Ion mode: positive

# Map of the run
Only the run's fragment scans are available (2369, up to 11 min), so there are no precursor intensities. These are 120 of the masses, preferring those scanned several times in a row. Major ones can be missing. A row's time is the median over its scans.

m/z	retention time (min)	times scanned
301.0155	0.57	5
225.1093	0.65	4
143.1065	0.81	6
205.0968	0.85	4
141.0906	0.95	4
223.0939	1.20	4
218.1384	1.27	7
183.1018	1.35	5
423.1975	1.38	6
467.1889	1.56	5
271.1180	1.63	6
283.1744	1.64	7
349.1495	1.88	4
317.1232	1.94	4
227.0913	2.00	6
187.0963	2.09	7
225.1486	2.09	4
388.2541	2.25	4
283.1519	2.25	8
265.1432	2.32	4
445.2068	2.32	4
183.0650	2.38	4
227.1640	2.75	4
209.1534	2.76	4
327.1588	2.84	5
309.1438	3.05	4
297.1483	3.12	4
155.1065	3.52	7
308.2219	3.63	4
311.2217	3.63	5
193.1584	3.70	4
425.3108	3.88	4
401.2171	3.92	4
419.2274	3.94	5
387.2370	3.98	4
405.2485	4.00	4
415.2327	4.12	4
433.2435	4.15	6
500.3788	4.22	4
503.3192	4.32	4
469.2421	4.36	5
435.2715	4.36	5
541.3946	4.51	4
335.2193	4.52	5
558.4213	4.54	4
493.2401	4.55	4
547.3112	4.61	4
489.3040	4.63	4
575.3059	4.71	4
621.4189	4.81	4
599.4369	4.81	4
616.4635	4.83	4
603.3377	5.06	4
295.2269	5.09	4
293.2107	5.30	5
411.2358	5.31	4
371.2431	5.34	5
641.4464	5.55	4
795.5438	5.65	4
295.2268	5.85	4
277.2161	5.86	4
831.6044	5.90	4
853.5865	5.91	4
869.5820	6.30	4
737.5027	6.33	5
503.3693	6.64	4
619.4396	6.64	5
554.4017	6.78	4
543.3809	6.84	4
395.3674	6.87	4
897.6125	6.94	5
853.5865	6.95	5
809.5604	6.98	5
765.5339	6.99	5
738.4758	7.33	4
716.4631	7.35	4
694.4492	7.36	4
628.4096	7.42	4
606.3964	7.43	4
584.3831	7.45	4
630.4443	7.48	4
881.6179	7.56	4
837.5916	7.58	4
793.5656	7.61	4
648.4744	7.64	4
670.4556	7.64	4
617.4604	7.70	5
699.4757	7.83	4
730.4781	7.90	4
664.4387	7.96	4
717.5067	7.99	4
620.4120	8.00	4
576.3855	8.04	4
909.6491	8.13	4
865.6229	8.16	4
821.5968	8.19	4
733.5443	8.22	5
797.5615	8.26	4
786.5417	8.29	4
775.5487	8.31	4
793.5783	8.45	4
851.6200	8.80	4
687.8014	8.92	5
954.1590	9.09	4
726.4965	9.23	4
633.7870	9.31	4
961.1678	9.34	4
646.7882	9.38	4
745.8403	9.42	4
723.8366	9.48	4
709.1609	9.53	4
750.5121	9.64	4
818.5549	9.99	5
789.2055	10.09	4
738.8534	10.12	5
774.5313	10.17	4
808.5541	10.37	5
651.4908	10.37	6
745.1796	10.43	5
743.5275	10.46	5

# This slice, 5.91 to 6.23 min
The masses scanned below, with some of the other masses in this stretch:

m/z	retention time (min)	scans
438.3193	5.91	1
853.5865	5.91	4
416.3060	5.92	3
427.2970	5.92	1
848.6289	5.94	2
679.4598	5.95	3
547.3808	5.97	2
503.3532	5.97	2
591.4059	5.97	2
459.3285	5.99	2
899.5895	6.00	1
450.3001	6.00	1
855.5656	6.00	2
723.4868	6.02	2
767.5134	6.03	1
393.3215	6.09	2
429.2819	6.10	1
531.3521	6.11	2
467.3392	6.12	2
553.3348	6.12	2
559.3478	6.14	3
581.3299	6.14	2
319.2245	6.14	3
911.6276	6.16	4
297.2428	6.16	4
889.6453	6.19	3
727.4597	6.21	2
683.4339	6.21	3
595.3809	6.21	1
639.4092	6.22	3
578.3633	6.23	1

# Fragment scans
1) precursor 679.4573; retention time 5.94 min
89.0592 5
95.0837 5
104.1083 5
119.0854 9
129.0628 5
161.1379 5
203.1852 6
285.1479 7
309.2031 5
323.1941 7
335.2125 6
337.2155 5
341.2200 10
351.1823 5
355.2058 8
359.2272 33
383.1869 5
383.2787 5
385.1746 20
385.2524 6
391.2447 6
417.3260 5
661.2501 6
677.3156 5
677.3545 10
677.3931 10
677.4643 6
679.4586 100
Fragments with one fitting formula: 119.0854 C9H11+, 89.0592 C4H9O2+.

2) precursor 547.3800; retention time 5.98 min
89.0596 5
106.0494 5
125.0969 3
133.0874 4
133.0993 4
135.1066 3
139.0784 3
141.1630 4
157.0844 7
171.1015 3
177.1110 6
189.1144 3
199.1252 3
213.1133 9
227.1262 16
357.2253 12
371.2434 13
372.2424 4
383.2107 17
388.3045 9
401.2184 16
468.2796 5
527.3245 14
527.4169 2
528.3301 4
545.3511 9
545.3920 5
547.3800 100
Fragments with one fitting formula: 171.1015 C9H15O3+, 141.1630 C10H21+, 106.0494 C3H8NO3+, 89.0596 C4H9O2+.

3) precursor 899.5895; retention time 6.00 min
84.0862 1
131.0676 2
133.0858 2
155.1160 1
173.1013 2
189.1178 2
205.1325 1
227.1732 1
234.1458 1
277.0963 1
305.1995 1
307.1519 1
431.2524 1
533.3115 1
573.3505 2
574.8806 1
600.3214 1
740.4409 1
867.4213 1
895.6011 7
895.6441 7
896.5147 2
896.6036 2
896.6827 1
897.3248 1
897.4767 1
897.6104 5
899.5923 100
Ion formula probably C43H88NaO17+. Another ion of the same compound would help confirm this.

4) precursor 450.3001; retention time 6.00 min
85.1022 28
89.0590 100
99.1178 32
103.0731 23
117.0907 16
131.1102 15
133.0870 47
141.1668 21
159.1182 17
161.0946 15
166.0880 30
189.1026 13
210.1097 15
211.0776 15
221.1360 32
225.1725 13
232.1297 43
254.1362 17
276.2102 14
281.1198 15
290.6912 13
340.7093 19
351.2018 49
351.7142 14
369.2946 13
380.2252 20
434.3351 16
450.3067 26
Fragments with one fitting formula: 117.0907 C6H13O2+, 89.0590 C4H9O2+.

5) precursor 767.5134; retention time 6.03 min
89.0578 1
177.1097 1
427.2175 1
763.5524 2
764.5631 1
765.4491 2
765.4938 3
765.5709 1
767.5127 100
Ion formula probably C37H76NaO14+. Another ion of the same compound would help confirm this.

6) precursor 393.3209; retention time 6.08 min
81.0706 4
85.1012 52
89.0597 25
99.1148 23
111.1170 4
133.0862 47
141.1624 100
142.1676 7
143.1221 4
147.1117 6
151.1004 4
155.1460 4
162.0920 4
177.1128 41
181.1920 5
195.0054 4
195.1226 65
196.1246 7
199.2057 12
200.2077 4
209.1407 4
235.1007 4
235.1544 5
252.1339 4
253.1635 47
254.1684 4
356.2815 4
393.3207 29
C21H45O6+; most likely C21H44O6 as [M+H]+. No structure assigned. Class: Organooxygen compounds.
Annotated peaks:
  81.0706 = C6H9+
  85.1012 = C6H13+
  195.1226 = C8H19O5+
  199.2057 = C13H27O+
  235.1544 = C11H23O5+
  253.1635 = C11H25O6+
  393.3207 = C21H45O6+ (precursor)
Ranked candidates for C21H44O6 [M+H]+:
  CCCCCCCCCCOCC(C)OCCOCCOCCOCCO (in silico) (0.14)
  something else (0.86)

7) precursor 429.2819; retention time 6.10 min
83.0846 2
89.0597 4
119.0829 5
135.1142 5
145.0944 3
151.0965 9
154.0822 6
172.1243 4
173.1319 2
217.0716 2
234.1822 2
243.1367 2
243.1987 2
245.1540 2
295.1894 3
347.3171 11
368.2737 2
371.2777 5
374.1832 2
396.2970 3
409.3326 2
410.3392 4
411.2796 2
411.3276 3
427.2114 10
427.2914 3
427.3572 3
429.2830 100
Fragments with one fitting formula: 173.1319 C13H17+, 89.0597 C4H9O2+.

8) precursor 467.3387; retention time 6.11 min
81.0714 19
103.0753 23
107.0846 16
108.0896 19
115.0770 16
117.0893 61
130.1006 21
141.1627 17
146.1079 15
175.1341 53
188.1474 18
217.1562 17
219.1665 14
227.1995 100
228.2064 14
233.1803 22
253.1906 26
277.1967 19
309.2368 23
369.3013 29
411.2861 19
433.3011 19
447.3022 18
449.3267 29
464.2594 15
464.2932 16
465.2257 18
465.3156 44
Ion formula probably C27H47O6+. A better scan would help confirm this.

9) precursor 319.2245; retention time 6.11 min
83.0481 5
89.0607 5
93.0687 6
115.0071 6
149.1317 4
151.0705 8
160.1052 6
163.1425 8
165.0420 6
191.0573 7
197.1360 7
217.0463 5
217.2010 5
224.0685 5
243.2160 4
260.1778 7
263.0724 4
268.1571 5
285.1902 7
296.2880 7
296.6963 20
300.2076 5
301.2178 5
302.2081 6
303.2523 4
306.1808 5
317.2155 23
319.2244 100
Ion formula C18H32NaO3+; adduct and structure open. Another ion of the same compound would help confirm this.

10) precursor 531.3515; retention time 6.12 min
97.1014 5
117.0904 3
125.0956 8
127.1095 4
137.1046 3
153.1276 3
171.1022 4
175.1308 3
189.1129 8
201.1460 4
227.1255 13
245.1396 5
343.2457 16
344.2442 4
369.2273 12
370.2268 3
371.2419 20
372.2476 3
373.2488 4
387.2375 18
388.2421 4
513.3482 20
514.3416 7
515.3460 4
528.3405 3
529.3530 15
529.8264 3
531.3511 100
Fragments with one fitting formula: 171.1022 C9H15O3+, 153.1276 C10H17O+, 97.1014 C7H13+.

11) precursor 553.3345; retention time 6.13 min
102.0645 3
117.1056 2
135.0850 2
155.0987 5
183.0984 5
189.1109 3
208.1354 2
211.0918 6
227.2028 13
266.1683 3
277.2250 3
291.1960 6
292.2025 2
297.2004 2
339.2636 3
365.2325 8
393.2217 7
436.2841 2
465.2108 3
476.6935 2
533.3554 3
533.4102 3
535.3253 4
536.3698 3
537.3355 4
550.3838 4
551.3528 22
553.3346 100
Ion formula probably C30H49O9+. A better scan would help confirm this.

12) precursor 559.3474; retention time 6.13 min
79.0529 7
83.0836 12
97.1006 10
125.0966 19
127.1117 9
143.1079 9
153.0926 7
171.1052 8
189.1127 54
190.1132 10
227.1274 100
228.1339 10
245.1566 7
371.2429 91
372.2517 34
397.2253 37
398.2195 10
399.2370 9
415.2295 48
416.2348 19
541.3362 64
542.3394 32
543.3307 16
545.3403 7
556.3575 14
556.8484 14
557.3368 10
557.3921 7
Ion formula probably C29H51O10+.
Annotated peaks:
  97.1006 = C7H13+
  125.0966 = C8H13O+
  127.1117 = C8H15O+
  189.1127 = C9H17O4+
  227.1274 = C12H19O4+
  371.2429 = C20H35O6+
  399.2370 = C21H35O7+
  541.3362 = C29H49O9+ (loss of H2O)

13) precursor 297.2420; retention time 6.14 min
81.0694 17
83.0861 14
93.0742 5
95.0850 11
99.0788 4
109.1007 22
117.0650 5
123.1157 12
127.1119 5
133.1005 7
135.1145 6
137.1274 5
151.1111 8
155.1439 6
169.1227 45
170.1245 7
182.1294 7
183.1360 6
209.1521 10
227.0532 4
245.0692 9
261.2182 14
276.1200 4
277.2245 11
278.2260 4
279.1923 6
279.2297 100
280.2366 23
Ion formula C18H33O3+; adduct and structure open. A better scan would help confirm this.

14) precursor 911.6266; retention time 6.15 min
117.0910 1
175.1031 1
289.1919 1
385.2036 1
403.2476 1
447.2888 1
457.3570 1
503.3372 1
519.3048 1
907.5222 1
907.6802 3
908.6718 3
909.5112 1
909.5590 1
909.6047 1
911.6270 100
Ion formula C45H92NaO16+; adduct and structure open. Another ion of the same compound would help confirm this.

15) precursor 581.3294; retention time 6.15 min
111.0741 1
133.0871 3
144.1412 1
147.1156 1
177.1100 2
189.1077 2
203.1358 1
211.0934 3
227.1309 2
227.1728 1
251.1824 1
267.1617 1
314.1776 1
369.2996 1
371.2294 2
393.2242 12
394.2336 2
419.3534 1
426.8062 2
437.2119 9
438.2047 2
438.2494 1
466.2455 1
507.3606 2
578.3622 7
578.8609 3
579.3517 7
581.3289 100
Ion formula C29H50NaO10+; adduct and structure open. A better scan would help confirm this.

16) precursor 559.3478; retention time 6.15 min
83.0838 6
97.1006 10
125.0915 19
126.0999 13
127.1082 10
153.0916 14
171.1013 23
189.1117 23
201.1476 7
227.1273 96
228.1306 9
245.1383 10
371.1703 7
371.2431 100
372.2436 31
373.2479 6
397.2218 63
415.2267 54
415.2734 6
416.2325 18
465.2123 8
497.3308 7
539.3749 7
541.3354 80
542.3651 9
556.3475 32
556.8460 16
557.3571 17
Ion formula probably C29H51O10+.
Annotated peaks:
  97.1006 = C7H13+
  153.0916 = C9H13O2+
  171.1013 = C9H15O3+
  189.1117 = C9H17O4+
  201.1476 = C11H21O3+
  227.1273 = C12H19O4+
  245.1383 = C12H21O5+
  371.1703 = C18H27O8+
  371.2431 = C20H35O6+
  397.2218 = C21H33O7+
  541.3354 = C29H49O9+ (loss of H2O)

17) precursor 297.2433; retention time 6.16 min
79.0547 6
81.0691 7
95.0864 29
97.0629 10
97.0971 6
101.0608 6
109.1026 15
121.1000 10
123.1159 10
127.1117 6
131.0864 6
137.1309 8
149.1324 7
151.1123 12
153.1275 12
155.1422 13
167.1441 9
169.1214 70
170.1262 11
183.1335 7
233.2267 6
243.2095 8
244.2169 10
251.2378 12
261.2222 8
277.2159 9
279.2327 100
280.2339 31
Ion formula C18H33O3+; adduct and structure open.
Annotated peaks:
  79.0547 = C6H7+
  81.0691 = C6H9+
  123.1159 = C9H15+
  127.1117 = C8H15O+
  131.0864 = C10H11+
  149.1324 = C11H17+
  151.1123 = C10H15O+
  153.1275 = C10H17O+
  155.1422 = C10H19O+
  169.1214 = C10H17O2+
  233.2267 = C17H29+ (loss of CH2O2 + H2O)
  243.2095 = C18H27+ (loss of 3 H2O)
  279.2327 = C18H31O2+ (loss of H2O)

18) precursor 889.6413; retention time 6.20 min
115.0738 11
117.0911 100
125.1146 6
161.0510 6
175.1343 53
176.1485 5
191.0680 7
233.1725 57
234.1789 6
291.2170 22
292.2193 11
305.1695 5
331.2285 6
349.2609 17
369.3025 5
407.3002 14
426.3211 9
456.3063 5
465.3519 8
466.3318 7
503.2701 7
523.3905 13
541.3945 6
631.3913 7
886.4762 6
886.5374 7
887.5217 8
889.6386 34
Ion formula probably C45H93O16+. A better scan would help confirm this.

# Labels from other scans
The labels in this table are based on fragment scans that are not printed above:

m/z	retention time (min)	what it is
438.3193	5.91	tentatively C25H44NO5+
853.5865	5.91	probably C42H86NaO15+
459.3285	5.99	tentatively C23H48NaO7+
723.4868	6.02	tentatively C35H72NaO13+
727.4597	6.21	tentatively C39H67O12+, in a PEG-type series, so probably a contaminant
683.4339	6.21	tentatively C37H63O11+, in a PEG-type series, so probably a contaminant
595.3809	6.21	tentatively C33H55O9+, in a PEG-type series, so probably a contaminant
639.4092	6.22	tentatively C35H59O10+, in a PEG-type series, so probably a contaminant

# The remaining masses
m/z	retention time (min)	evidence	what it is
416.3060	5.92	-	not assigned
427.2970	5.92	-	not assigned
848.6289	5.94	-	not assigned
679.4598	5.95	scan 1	not assigned
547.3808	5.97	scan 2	not assigned
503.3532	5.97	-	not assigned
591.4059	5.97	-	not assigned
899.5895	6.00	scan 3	tentatively C43H88NaO17+
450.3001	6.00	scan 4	not assigned
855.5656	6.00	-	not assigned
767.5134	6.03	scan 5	tentatively C37H76NaO14+
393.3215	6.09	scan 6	probably C21H44O6 [M+H]+
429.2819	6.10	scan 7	not assigned
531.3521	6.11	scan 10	not assigned
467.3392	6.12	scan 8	tentatively C27H47O6+
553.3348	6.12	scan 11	tentatively C30H49O9+
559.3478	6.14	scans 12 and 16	tentatively C29H51O10+
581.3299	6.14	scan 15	probably C29H50NaO10+
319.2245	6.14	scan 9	probably C18H32NaO3+
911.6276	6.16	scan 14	probably C45H92NaO16+
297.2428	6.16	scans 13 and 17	probably C18H33O3+
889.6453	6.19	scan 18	tentatively C45H93O16+
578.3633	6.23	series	likely an ethoxylated polymer, one of a series 44.026 Da apart in neutral mass